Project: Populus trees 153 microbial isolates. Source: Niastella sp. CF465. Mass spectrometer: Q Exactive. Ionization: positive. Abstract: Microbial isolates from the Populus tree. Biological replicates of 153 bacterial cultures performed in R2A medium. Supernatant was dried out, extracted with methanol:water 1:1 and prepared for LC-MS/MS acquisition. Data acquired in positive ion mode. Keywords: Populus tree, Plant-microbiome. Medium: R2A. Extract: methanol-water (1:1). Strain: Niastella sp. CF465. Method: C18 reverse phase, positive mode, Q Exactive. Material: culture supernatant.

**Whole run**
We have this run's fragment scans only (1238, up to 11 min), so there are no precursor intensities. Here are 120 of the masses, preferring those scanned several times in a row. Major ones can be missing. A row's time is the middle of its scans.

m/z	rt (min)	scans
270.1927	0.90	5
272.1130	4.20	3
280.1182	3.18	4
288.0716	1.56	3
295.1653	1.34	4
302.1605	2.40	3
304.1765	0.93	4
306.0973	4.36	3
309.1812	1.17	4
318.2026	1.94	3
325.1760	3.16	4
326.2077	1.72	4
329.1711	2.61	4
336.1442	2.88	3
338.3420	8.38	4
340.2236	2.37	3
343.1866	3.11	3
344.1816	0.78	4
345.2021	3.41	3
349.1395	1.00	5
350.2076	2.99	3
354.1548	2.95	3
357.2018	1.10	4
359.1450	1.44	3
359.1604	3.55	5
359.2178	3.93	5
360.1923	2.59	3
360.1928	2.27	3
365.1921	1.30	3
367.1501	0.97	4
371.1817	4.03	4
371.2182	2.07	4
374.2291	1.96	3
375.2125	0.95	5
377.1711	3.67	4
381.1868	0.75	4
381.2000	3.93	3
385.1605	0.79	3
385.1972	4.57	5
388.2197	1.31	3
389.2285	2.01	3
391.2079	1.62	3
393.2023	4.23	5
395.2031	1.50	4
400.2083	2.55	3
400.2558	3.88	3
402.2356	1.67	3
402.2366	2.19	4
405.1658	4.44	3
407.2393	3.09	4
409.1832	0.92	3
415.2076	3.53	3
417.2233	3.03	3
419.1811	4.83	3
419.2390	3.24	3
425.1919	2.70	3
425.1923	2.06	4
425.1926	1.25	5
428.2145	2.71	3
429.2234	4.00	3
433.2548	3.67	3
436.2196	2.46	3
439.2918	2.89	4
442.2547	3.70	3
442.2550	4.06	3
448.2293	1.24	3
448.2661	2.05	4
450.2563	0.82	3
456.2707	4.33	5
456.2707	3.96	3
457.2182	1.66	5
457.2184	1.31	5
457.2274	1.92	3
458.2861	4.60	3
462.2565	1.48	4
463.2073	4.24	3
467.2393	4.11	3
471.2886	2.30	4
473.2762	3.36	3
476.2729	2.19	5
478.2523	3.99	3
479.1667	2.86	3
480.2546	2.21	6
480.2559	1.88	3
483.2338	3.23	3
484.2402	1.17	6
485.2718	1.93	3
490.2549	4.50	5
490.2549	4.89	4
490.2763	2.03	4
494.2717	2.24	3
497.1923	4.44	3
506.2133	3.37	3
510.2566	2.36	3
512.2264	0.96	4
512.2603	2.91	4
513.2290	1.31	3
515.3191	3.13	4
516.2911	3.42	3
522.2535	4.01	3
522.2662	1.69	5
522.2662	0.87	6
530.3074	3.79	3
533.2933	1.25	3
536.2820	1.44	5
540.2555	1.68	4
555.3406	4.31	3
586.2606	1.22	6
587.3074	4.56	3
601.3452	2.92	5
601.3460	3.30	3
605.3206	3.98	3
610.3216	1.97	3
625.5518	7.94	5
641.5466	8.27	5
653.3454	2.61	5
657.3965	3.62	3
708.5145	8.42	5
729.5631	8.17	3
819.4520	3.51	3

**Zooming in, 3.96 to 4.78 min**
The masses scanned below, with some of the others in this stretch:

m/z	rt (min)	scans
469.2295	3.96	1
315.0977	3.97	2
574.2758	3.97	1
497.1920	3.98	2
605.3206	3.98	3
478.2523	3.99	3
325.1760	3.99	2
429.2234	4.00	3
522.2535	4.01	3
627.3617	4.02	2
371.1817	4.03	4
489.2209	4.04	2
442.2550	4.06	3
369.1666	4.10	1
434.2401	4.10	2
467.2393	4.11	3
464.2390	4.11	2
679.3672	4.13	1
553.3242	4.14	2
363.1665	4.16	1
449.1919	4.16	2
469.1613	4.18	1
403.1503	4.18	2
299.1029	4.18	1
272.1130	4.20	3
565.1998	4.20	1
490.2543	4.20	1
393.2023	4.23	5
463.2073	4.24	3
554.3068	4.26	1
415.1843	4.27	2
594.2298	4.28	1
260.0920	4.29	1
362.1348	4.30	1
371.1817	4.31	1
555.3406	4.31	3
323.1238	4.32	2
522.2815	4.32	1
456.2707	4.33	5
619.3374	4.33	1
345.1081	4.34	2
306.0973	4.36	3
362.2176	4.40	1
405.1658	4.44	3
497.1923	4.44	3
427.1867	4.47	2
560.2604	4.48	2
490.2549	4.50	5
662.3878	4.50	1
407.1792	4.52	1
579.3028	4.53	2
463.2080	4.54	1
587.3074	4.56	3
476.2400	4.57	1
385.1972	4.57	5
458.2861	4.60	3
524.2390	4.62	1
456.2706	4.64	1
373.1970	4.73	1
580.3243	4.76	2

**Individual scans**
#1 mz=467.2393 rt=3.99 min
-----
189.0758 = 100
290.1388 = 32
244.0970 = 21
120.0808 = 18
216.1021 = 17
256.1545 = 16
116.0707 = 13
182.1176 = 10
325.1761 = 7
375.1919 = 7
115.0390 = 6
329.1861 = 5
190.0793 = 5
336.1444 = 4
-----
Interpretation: Ion C23H35N2O8+, likely [M+H]+ of C23H34N2O8; structure open. (p = 0.91).
Peak formulas, by exact mass:
  m/z 375.1919 C20H27N2O5+
  m/z 336.1444 C17H22NO6+
  m/z 329.1861 C19H25N2O3+
  m/z 325.1761 C16H25N2O5+
  m/z 290.1388 C16H20NO4+
  m/z 256.1545 C13H22NO4+
  m/z 244.0970 C14H14NO3+
  m/z 216.1021 C13H14NO2+
  m/z 189.0758 C8H13O5+
  m/z 182.1176 C10H16NO2+
  m/z 116.0707 C5H10NO2+
  m/z 115.0390 C5H7O3+

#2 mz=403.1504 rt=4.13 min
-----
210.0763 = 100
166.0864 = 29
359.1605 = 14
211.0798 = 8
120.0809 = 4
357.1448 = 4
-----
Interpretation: Ion C20H23N2O7+, likely [M+H]+ of C20H22N2O7; structure open. (p = 0.89). Likely class: Carboxylic acids and derivatives.
Peak formulas, by exact mass:
  m/z 359.1605 C19H23N2O5+
  m/z 210.0763 C10H12NO4+
  m/z 166.0864 C9H12NO2+

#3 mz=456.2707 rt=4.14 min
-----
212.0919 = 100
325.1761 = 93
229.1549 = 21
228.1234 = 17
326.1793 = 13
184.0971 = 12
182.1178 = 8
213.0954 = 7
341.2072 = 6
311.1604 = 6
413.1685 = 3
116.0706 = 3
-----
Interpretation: Ion C22H38N3O7+, likely [M+H]+ of C22H37N3O7; structure open. (p = 0.88). Likely class: Carboxylic acids and derivatives.
Peak formulas, by exact mass:
  m/z 341.2072 C17H29N2O5+
  m/z 325.1761 C16H25N2O5+
  m/z 311.1604 C15H23N2O5+
  m/z 229.1549 C11H21N2O3+
  m/z 228.1234 C11H18NO4+
  m/z 212.0919 C10H14NO4+
  m/z 184.0971 C9H14NO3+
  m/z 182.1178 C10H16NO2+

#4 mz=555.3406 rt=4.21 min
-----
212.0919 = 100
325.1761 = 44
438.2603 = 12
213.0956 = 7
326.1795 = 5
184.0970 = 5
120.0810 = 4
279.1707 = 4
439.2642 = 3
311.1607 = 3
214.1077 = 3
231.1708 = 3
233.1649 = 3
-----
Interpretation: Ion C27H47N4O8+, likely [M+H]+ of C27H46N4O8; structure open. (p = 0.72).
Peak formulas, by exact mass:
  m/z 438.2603 C22H36N3O6+
  m/z 325.1761 C16H25N2O5+
  m/z 212.0919 C10H14NO4+
  m/z 184.0970 C9H14NO3+

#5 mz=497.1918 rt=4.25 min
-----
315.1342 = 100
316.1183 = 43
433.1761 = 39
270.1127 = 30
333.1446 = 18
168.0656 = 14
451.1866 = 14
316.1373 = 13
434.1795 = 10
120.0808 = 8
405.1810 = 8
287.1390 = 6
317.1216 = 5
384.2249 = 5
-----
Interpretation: Ion C26H29N2O8+, likely [M+H]+ of C26H28N2O8; structure open. (p = 0.86).
Peak formulas, by exact mass:
  m/z 451.1866 C25H27N2O6+
  m/z 433.1761 C25H25N2O5+
  m/z 405.1810 C24H25N2O4+
  m/z 333.1446 C17H21N2O5+
  m/z 316.1183 C17H18NO5+
  m/z 315.1342 C17H19N2O4+
  m/z 287.1390 C16H19N2O3+
  m/z 270.1127 C16H16NO3+
  m/z 168.0656 C8H10NO3+

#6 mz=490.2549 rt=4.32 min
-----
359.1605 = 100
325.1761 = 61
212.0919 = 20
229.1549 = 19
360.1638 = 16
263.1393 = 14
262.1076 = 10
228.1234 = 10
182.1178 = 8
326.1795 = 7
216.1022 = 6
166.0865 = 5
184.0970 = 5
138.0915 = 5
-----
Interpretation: Ion C25H36N3O7+, likely [M+H]+ of C25H35N3O7; structure open. (p = 0.89).
Peak formulas, by exact mass:
  m/z 359.1605 C19H23N2O5+
  m/z 325.1761 C16H25N2O5+
  m/z 263.1393 C14H19N2O3+
  m/z 262.1076 C14H16NO4+
  m/z 229.1549 C11H21N2O3+
  m/z 228.1234 C11H18NO4+
  m/z 216.1022 C13H14NO2+
  m/z 212.0919 C10H14NO4+
  m/z 184.0970 C9H14NO3+
  m/z 182.1178 C10H16NO2+
  m/z 166.0865 C9H12NO2+
  m/z 138.0915 C8H12NO+

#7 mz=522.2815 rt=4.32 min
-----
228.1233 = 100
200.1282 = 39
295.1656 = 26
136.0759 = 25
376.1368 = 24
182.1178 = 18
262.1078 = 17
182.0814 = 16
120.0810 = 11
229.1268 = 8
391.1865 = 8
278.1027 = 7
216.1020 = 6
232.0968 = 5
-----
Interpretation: Ion C26H40N3O8+, likely [M+H]+ of C26H39N3O8; structure open. (p = 0.89).
Peak formulas, by exact mass:
  m/z 391.1865 C20H27N2O6+
  m/z 295.1656 C15H23N2O4+
  m/z 278.1027 C14H16NO5+
  m/z 262.1078 C14H16NO4+
  m/z 232.0968 C13H14NO3+
  m/z 228.1233 C11H18NO4+
  m/z 216.1020 C13H14NO2+
  m/z 200.1282 C10H18NO3+
  m/z 182.1178 C10H16NO2+
  m/z 182.0814 C9H12NO3+
  m/z 136.0759 C8H10NO+

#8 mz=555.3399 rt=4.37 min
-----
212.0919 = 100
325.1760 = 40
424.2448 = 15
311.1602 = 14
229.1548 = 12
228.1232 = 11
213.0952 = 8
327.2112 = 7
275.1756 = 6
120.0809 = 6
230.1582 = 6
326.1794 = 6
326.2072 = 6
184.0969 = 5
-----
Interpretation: Ion C27H47N4O8+, likely [M+H]+ of C27H46N4O8; structure open. A better scan would help confirm this. (p = 0.74).
Peak formulas, by exact mass:
  m/z 424.2448 C21H34N3O6+
  m/z 326.2072 C16H28N3O4+
  m/z 325.1760 C16H25N2O5+
  m/z 311.1602 C15H23N2O5+
  m/z 275.1756 C16H23N2O2+
  m/z 229.1548 C11H21N2O3+
  m/z 228.1232 C11H18NO4+
  m/z 212.0919 C10H14NO4+
  m/z 184.0969 C9H14NO3+

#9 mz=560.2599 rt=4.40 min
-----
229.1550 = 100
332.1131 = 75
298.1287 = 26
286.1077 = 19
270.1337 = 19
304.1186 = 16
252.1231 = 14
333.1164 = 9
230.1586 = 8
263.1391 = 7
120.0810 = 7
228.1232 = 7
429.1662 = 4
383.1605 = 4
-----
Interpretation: Ion C28H38N3O9+, likely [M+H]+ of C28H37N3O9; structure open. (p = 0.90). Likely class: Carboxylic acids and derivatives.
Peak formulas, by exact mass:
  m/z 332.1131 C17H18NO6+
  m/z 304.1186 C16H18NO5+
  m/z 298.1287 C14H20NO6+
  m/z 286.1077 C16H16NO4+
  m/z 270.1337 C13H20NO5+
  m/z 263.1391 C14H19N2O3+
  m/z 252.1231 C13H18NO4+
  m/z 229.1550 C11H21N2O3+
  m/z 228.1232 C11H18NO4+

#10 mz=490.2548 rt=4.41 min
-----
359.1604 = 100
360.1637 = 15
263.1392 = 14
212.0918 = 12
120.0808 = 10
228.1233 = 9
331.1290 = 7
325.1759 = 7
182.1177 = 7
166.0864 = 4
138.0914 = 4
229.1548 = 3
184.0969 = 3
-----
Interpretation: Ion C25H36N3O7+, likely [M+H]+ of C25H35N3O7; structure open. (p = 0.89).
Peak formulas, by exact mass:
  m/z 359.1604 C19H23N2O5+
  m/z 331.1290 C17H19N2O5+
  m/z 325.1759 C16H25N2O5+
  m/z 263.1392 C14H19N2O3+
  m/z 228.1233 C11H18NO4+
  m/z 212.0918 C10H14NO4+
  m/z 182.1177 C10H16NO2+
  m/z 166.0864 C9H12NO2+
  m/z 138.0914 C8H12NO+

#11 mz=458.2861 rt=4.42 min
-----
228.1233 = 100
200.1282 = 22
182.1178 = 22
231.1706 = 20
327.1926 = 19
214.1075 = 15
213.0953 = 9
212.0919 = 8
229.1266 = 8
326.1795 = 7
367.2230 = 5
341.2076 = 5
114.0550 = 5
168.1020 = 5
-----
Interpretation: Ion C22H40N3O7+, likely [M+H]+ of C22H39N3O7; structure open. (p = 0.88). Likely class: Carboxylic acids and derivatives.
Peak formulas, by exact mass:
  m/z 367.2230 C19H31N2O5+
  m/z 341.2076 C17H29N2O5+
  m/z 327.1926 C16H27N2O5+
  m/z 231.1706 C11H23N2O3+
  m/z 228.1233 C11H18NO4+
  m/z 214.1075 C10H16NO4+
  m/z 212.0919 C10H14NO4+
  m/z 200.1282 C10H18NO3+
  m/z 182.1178 C10H16NO2+
  m/z 168.1020 C9H14NO2+
  m/z 114.0550 C5H8NO2+

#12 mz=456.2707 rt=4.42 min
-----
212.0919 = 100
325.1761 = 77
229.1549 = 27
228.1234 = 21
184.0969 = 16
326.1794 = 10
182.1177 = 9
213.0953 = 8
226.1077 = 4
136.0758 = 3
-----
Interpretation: Ion C22H38N3O7+, likely [M+H]+ of C22H37N3O7; structure open. (p = 0.89). Likely class: Carboxylic acids and derivatives.
Peak formulas, by exact mass:
  m/z 325.1761 C16H25N2O5+
  m/z 229.1549 C11H21N2O3+
  m/z 228.1234 C11H18NO4+
  m/z 212.0919 C10H14NO4+
  m/z 184.0969 C9H14NO3+
  m/z 182.1177 C10H16NO2+

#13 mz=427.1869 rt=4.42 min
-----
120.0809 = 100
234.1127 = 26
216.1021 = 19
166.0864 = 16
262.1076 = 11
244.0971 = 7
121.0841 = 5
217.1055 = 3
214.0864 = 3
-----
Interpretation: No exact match. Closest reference: Valylphenylalanine, CC(C)C(N)C(=O)NC(Cc1ccccc1)C(=O)O ([M+H]+ 265.1547), shifted by +162.0317 (+C9H6O3). So [M+H]+ of C23H26N2O6. The scaffold is a hypothesis.
Peak formulas, by exact mass:
  m/z 234.1127 C13H16NO3+
  m/z 166.0864 C9H12NO2+

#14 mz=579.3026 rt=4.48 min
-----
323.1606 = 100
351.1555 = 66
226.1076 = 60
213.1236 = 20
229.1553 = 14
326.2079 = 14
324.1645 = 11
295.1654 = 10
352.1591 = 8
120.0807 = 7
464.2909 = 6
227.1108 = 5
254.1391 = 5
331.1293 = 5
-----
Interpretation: Ion C28H43N4O9+, likely [M+H]+ of C28H42N4O9; structure open. (p = 0.76).
Peak formulas, by exact mass:
  m/z 351.1555 C17H23N2O6+
  m/z 331.1293 C17H19N2O5+
  m/z 326.2079 C16H28N3O4+
  m/z 323.1606 C16H23N2O5+
  m/z 295.1654 C15H23N2O4+
  m/z 254.1391 C13H20NO4+
  m/z 229.1553 C11H21N2O3+
  m/z 226.1076 C11H16NO4+
  m/z 213.1236 C10H17N2O3+

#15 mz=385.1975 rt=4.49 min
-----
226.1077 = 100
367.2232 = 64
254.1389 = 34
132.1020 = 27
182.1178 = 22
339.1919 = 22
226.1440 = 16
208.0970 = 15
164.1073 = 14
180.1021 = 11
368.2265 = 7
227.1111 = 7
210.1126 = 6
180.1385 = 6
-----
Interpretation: Ion C18H29N2O7+, likely [M+H]+ of C18H28N2O7; structure open. (p = 0.85). Likely class: Carboxylic acids and derivatives.
Peak formulas, by exact mass:
  m/z 339.1919 C17H27N2O5+
  m/z 254.1389 C13H20NO4+
  m/z 226.1440 C12H20NO3+
  m/z 226.1077 C11H16NO4+
  m/z 210.1126 C11H16NO3+
  m/z 208.0970 C11H14NO3+
  m/z 182.1178 C10H16NO2+
  m/z 180.1385 C11H18NO+
  m/z 180.1021 C10H14NO2+
  m/z 164.1073 C10H14NO+
  m/z 132.1020 C6H14NO2+

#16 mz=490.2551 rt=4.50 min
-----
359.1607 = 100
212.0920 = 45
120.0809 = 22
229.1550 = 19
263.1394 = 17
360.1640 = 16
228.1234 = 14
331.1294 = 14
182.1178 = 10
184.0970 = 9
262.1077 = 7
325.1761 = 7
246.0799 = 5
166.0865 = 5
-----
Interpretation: Ion C25H36N3O7+, likely [M+H]+ of C25H35N3O7; structure open. (p = 0.87).
Peak formulas, by exact mass:
  m/z 359.1607 C19H23N2O5+
  m/z 331.1294 C17H19N2O5+
  m/z 325.1761 C16H25N2O5+
  m/z 263.1394 C14H19N2O3+
  m/z 262.1077 C14H16NO4+
  m/z 229.1550 C11H21N2O3+
  m/z 228.1234 C11H18NO4+
  m/z 212.0920 C10H14NO4+
  m/z 184.0970 C9H14NO3+
  m/z 182.1178 C10H16NO2+
  m/z 166.0865 C9H12NO2+

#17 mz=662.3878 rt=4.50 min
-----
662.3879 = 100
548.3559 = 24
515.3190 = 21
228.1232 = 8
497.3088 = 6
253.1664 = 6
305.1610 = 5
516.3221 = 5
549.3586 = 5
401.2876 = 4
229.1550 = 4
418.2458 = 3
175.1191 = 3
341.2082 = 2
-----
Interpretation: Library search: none. No formula scored well.

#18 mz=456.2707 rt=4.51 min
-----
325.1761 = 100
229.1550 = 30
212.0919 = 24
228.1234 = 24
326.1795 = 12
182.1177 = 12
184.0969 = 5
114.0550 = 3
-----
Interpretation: Ion C22H38N3O7+, likely [M+H]+ of C22H37N3O7; structure open. (p = 0.89). Likely class: Carboxylic acids and derivatives.
Peak formulas, by exact mass:
  m/z 325.1761 C16H25N2O5+
  m/z 229.1550 C11H21N2O3+
  m/z 228.1234 C11H18NO4+
  m/z 212.0919 C10H14NO4+
  m/z 184.0969 C9H14NO3+
  m/z 182.1177 C10H16NO2+

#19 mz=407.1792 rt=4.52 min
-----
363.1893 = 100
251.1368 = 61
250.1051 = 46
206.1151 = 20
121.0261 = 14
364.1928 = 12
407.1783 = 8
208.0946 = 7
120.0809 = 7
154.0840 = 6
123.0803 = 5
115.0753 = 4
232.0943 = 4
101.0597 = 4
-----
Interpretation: Comes out with scan 15, and the two masses fit one molecule, C18H28N2O7, as [M+H]+ there and [M+Na]+ here. That would make the ion C18H28N2NaO7+.
Peak formulas, by exact mass:
  m/z 407.1783 C18H28N2NaO7+ precursor
  m/z 363.1893 C17H28N2NaO5+
  m/z 251.1368 C11H20N2NaO3+
  m/z 250.1051 C11H17NNaO4+
  m/z 232.0943 C11H15NNaO3+
  m/z 208.0946 C9H15NNaO3+
  m/z 206.1151 C10H17NNaO2+
  m/z 154.0840 C6H13NNaO2+
  m/z 123.0803 C8H11O+
  m/z 121.0261 C5H6NaO2+
  m/z 115.0753 C6H11O2+

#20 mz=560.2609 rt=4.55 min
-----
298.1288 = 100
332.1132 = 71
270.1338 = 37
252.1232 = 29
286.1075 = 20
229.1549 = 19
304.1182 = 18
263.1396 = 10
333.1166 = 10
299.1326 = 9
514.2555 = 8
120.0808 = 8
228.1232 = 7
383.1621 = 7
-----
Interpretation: Ion C28H38N3O9+, likely [M+H]+ of C28H37N3O9; structure open. (p = 0.90). Likely class: Carboxylic acids and derivatives.
Peak formulas, by exact mass:
  m/z 514.2555 C27H36N3O7+
  m/z 332.1132 C17H18NO6+
  m/z 304.1182 C16H18NO5+
  m/z 298.1288 C14H20NO6+
  m/z 286.1075 C16H16NO4+
  m/z 270.1338 C13H20NO5+
  m/z 263.1396 C14H19N2O3+
  m/z 252.1232 C13H18NO4+
  m/z 229.1549 C11H21N2O3+
  m/z 228.1232 C11H18NO4+

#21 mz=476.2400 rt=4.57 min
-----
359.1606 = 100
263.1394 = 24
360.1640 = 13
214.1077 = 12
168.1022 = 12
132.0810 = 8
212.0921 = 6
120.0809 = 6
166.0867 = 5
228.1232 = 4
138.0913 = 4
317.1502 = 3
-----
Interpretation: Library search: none. Formula candidates: C24H34N3O7+, score 0.10. By mass alone: 132.0810 C9H10N+.

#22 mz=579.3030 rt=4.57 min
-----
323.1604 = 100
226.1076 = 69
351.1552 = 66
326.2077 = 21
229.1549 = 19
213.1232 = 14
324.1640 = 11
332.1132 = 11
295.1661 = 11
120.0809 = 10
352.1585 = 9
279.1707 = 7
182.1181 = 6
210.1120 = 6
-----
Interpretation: Ion C28H43N4O9+, likely [M+H]+ of C28H42N4O9; structure open. (p = 0.76).
Peak formulas, by exact mass:
  m/z 351.1552 C17H23N2O6+
  m/z 332.1132 C17H18NO6+
  m/z 326.2077 C16H28N3O4+
  m/z 323.1604 C16H23N2O5+
  m/z 295.1661 C15H23N2O4+
  m/z 279.1707 C15H23N2O3+
  m/z 229.1549 C11H21N2O3+
  m/z 226.1076 C11H16NO4+
  m/z 213.1232 C10H17N2O3+
  m/z 210.1120 C11H16NO3+
  m/z 182.1181 C10H16NO2+

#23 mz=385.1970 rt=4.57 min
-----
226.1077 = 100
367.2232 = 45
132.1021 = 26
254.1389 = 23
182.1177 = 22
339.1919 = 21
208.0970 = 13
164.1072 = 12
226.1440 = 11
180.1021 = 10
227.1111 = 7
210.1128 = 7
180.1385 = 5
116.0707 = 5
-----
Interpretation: Ion C18H29N2O7+, likely [M+H]+ of C18H28N2O7; structure open. (p = 0.86). Likely class: Carboxylic acids and derivatives.
Peak formulas, by exact mass:
  m/z 339.1919 C17H27N2O5+
  m/z 254.1389 C13H20NO4+
  m/z 226.1440 C12H20NO3+
  m/z 226.1077 C11H16NO4+
  m/z 210.1128 C11H16NO3+
  m/z 208.0970 C11H14NO3+
  m/z 182.1177 C10H16NO2+
  m/z 180.1385 C11H18NO+
  m/z 180.1021 C10H14NO2+
  m/z 164.1072 C10H14NO+
  m/z 132.1021 C6H14NO2+
  m/z 116.0707 C5H10NO2+

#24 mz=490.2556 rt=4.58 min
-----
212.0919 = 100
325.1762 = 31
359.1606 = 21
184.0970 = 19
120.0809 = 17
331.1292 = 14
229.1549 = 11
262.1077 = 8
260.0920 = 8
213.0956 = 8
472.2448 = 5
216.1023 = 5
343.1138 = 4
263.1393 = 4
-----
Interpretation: Ion C25H36N3O7+, likely [M+H]+ of C25H35N3O7; structure open. (p = 0.89).
Peak formulas, by exact mass:
  m/z 472.2448 C25H34N3O6+
  m/z 359.1606 C19H23N2O5+
  m/z 331.1292 C17H19N2O5+
  m/z 325.1762 C16H25N2O5+
  m/z 263.1393 C14H19N2O3+
  m/z 262.1077 C14H16NO4+
  m/z 260.0920 C14H14NO4+
  m/z 229.1549 C11H21N2O3+
  m/z 216.1023 C13H14NO2+
  m/z 212.0919 C10H14NO4+
  m/z 184.0970 C9H14NO3+

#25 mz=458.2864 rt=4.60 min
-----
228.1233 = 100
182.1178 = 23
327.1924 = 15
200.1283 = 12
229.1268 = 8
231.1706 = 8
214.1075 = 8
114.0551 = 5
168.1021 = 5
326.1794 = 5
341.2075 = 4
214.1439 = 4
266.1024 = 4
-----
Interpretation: Ion C22H40N3O7+, likely [M+H]+ of C22H39N3O7; structure open. (p = 0.89). Likely class: Carboxylic acids and derivatives.
Peak formulas, by exact mass:
  m/z 341.2075 C17H29N2O5+
  m/z 327.1924 C16H27N2O5+
  m/z 231.1706 C11H23N2O3+
  m/z 228.1233 C11H18NO4+
  m/z 214.1439 C11H20NO3+
  m/z 214.1075 C10H16NO4+
  m/z 200.1283 C10H18NO3+
  m/z 182.1178 C10H16NO2+
  m/z 168.1021 C9H14NO2+
  m/z 114.0551 C5H8NO2+

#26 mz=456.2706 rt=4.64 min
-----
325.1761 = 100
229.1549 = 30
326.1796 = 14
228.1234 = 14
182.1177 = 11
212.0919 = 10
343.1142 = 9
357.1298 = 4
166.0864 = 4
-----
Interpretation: Ion C22H38N3O7+, likely [M+H]+ of C22H37N3O7; structure open. (p = 0.88). Likely class: Carboxylic acids and derivatives.
Peak formulas, by exact mass:
  m/z 325.1761 C16H25N2O5+
  m/z 229.1549 C11H21N2O3+
  m/z 228.1234 C11H18NO4+
  m/z 212.0919 C10H14NO4+
  m/z 182.1177 C10H16NO2+

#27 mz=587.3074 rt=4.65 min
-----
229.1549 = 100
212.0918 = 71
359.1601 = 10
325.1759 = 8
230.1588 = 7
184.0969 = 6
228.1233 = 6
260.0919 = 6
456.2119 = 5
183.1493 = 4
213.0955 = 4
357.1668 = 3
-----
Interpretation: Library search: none. Formula candidates: C30H43N4O8+, score 0.48.

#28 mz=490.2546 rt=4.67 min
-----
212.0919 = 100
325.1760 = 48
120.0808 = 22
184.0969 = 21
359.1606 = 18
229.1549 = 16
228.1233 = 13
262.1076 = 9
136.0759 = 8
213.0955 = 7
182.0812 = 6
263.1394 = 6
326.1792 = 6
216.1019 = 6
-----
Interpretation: Ion C25H36N3O7+, likely [M+H]+ of C25H35N3O7; structure open. (p = 0.89).
Peak formulas, by exact mass:
  m/z 359.1606 C19H23N2O5+
  m/z 325.1760 C16H25N2O5+
  m/z 263.1394 C14H19N2O3+
  m/z 262.1076 C14H16NO4+
  m/z 229.1549 C11H21N2O3+
  m/z 228.1233 C11H18NO4+
  m/z 216.1019 C13H14NO2+
  m/z 212.0919 C10H14NO4+
  m/z 184.0969 C9H14NO3+
  m/z 182.0812 C9H12NO3+
  m/z 136.0759 C8H10NO+

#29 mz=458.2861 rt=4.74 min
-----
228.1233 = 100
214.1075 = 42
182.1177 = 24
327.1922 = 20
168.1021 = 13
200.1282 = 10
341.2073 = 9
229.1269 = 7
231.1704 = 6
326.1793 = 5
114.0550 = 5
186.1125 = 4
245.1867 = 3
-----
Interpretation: Ion C22H40N3O7+, likely [M+H]+ of C22H39N3O7; structure open. (p = 0.88). Likely class: Carboxylic acids and derivatives.
Peak formulas, by exact mass:
  m/z 341.2073 C17H29N2O5+
  m/z 327.1922 C16H27N2O5+
  m/z 231.1704 C11H23N2O3+
  m/z 228.1233 C11H18NO4+
  m/z 214.1075 C10H16NO4+
  m/z 200.1282 C10H18NO3+
  m/z 186.1125 C9H16NO3+
  m/z 182.1177 C10H16NO2+
  m/z 168.1021 C9H14NO2+
  m/z 114.0550 C5H8NO2+

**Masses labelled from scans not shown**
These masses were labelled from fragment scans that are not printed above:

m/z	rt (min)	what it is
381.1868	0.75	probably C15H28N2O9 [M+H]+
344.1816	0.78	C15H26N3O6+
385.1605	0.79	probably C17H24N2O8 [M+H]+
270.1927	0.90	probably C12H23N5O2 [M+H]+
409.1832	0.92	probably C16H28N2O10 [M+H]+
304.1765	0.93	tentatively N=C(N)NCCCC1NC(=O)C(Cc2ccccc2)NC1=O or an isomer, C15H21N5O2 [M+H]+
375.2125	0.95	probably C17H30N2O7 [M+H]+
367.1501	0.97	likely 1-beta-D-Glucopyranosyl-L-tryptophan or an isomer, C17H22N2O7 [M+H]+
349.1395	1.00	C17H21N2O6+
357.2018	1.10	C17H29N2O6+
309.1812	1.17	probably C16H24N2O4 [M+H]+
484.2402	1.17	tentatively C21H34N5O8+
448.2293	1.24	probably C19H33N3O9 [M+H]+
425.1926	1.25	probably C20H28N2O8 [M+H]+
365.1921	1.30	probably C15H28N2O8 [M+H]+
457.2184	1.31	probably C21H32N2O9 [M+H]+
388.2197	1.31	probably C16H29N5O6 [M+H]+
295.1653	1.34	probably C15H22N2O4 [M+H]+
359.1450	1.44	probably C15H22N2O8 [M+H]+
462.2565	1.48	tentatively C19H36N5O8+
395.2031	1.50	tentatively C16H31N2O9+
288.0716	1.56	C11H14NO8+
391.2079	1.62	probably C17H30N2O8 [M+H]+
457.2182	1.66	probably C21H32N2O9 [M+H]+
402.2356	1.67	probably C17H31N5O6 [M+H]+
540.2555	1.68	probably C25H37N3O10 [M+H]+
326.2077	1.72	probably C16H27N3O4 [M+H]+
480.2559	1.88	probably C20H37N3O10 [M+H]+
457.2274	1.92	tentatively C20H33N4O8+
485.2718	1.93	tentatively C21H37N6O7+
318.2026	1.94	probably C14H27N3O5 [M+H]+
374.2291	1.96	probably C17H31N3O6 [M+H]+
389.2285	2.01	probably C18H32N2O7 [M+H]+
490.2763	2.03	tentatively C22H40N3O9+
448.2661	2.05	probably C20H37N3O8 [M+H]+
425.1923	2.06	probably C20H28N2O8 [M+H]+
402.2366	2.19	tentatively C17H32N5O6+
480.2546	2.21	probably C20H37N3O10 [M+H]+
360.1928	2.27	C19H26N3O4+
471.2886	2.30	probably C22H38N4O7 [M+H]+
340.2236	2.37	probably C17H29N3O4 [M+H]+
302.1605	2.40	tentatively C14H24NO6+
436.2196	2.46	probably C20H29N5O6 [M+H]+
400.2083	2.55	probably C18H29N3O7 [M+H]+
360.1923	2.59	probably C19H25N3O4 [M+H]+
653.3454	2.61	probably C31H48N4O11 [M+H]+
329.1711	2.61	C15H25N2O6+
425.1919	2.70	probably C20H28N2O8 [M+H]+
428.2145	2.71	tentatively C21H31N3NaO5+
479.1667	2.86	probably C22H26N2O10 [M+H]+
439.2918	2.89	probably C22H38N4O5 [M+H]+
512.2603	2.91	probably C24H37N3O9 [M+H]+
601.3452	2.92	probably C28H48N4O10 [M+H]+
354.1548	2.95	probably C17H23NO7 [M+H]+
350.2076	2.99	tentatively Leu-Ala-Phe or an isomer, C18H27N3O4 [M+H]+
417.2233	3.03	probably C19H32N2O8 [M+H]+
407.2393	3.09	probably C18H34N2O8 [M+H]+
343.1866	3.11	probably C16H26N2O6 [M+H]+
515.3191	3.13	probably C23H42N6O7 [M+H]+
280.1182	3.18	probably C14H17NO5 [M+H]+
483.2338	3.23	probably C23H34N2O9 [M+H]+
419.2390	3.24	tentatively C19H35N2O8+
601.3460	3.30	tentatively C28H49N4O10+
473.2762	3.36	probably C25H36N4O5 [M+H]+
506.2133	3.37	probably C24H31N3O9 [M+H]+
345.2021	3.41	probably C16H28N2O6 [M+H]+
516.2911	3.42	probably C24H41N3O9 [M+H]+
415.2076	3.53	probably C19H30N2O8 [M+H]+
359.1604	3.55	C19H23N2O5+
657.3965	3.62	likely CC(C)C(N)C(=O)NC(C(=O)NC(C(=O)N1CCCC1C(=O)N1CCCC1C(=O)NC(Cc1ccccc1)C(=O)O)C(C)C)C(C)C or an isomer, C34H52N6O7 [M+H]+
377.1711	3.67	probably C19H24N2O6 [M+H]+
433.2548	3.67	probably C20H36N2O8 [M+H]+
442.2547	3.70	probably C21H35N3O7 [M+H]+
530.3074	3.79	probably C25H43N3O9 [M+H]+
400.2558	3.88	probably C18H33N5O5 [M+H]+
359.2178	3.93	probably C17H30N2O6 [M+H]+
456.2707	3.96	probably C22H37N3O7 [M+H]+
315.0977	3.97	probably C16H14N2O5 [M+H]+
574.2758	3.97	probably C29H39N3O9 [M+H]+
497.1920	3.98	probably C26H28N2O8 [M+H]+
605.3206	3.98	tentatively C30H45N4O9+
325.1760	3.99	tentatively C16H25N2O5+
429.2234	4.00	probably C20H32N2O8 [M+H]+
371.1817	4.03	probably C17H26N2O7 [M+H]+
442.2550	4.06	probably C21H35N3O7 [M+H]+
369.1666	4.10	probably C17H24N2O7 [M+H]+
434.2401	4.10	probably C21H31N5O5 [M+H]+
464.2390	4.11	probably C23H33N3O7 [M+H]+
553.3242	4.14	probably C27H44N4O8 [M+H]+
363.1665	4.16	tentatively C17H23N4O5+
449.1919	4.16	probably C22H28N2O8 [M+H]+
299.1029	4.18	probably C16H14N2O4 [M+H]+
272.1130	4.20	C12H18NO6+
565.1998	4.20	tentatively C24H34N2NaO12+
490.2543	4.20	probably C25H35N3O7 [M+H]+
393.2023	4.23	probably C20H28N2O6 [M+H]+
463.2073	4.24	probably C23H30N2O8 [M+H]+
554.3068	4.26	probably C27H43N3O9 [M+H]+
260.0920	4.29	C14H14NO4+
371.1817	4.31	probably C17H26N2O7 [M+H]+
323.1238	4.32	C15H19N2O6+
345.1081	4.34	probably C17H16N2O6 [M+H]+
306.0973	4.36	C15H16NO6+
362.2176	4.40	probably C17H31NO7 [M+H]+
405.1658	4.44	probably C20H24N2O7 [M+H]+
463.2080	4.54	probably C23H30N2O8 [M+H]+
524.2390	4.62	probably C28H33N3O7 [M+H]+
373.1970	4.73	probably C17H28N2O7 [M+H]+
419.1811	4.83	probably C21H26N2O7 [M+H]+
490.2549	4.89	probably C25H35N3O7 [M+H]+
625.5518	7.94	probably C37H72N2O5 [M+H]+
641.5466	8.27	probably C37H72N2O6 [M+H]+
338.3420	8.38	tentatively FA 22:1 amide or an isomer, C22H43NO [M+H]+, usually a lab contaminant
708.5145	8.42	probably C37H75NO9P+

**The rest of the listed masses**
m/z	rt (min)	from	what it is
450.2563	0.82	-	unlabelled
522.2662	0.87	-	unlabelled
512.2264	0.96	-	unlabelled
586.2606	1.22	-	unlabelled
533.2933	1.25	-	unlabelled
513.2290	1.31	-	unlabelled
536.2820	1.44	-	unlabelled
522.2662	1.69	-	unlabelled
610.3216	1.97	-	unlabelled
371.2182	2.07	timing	probably [M+H-H2O]+ of the molecule that gives 389.2285 (C18H32N2O7)
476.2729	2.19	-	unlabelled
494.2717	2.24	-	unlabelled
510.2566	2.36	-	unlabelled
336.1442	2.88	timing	probably [M+H-H2O]+ of the molecule that gives 354.1548 (C17H23NO7)
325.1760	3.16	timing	probably [M+H-H2O]+ of the molecule that gives 343.1866 (C16H26N2O6)
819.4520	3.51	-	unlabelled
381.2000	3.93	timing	probably [M+Na]+ of the molecule that gives 359.2178 (C17H30N2O6)
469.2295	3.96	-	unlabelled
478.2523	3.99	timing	probably [M+Na]+ of the molecule that gives 456.2707 (C22H37N3O7)
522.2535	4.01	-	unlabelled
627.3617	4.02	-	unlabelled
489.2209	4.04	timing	probably [M+Na]+ of the molecule that gives 467.2393 (C23H34N2O8)
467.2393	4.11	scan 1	probably C23H34N2O8 [M+H]+
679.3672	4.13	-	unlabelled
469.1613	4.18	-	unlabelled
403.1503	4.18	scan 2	probably C20H22N2O7 [M+H]+
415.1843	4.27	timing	probably [M+Na]+ of the molecule that gives 393.2023 (C20H28N2O6)
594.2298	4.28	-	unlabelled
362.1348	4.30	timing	probably [M+NH4]+ of the molecule that gives 345.1081 (C17H16N2O6)
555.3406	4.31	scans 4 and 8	probably C27H46N4O8 [M+H]+
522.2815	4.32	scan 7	probably C26H39N3O8 [M+H]+
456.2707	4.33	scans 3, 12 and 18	probably C22H37N3O7 [M+H]+
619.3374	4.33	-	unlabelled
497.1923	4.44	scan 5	probably C26H28N2O8 [M+H]+
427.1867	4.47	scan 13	probably C23H26N2O6 [M+H]+
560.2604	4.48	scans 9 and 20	probably C28H37N3O9 [M+H]+
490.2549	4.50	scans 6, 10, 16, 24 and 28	probably C25H35N3O7 [M+H]+
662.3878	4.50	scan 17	unlabelled
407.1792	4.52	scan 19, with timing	probably [M+Na]+ of the molecule that gives 385.1972 (C18H28N2O7)
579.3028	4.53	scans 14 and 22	probably C28H42N4O9 [M+H]+
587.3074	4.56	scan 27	unlabelled
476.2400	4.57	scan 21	unlabelled
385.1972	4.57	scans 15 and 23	probably C18H28N2O7 [M+H]+
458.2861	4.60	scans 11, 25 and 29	probably C22H39N3O7 [M+H]+
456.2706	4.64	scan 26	probably C22H37N3O7 [M+H]+
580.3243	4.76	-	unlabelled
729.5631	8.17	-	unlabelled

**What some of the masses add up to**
- At 2.01 min, 2 masses probably come from one molecule, C18H32N2O7: 389.2285 [M+H]+ and 371.2182 [M+H-H2O]+.
- At 2.95 min, 2 masses probably come from one molecule, C17H23NO7: 354.1548 [M+H]+ and 336.1442 [M+H-H2O]+.
- At 3.11 min, 2 masses probably come from one molecule, C16H26N2O6: 343.1866 [M+H]+ and 325.1760 [M+H-H2O]+.
- At 3.93 min, 2 masses probably come from one molecule, C17H30N2O6: 359.2178 [M+H]+ and 381.2000 [M+Na]+.
- At 3.96 min, 2 masses probably come from one molecule, C22H37N3O7: 456.2707 [M+H]+ and 478.2523 [M+Na]+.
- At 4.11 min, 2 masses probably come from one molecule, C23H34N2O8: 467.2393 [M+H]+ and 489.2209 [M+Na]+.
- At 4.23 min, 2 masses probably come from one molecule, C20H28N2O6: 393.2023 [M+H]+ and 415.1843 [M+Na]+.
- At 4.34 min, 2 masses probably come from one molecule, C17H16N2O6: 345.1081 [M+H]+ and 362.1348 [M+NH4]+.
- At 4.57 min, 2 masses probably come from one molecule, C18H28N2O7: 385.1972 [M+H]+ and 407.1792 [M+Na]+.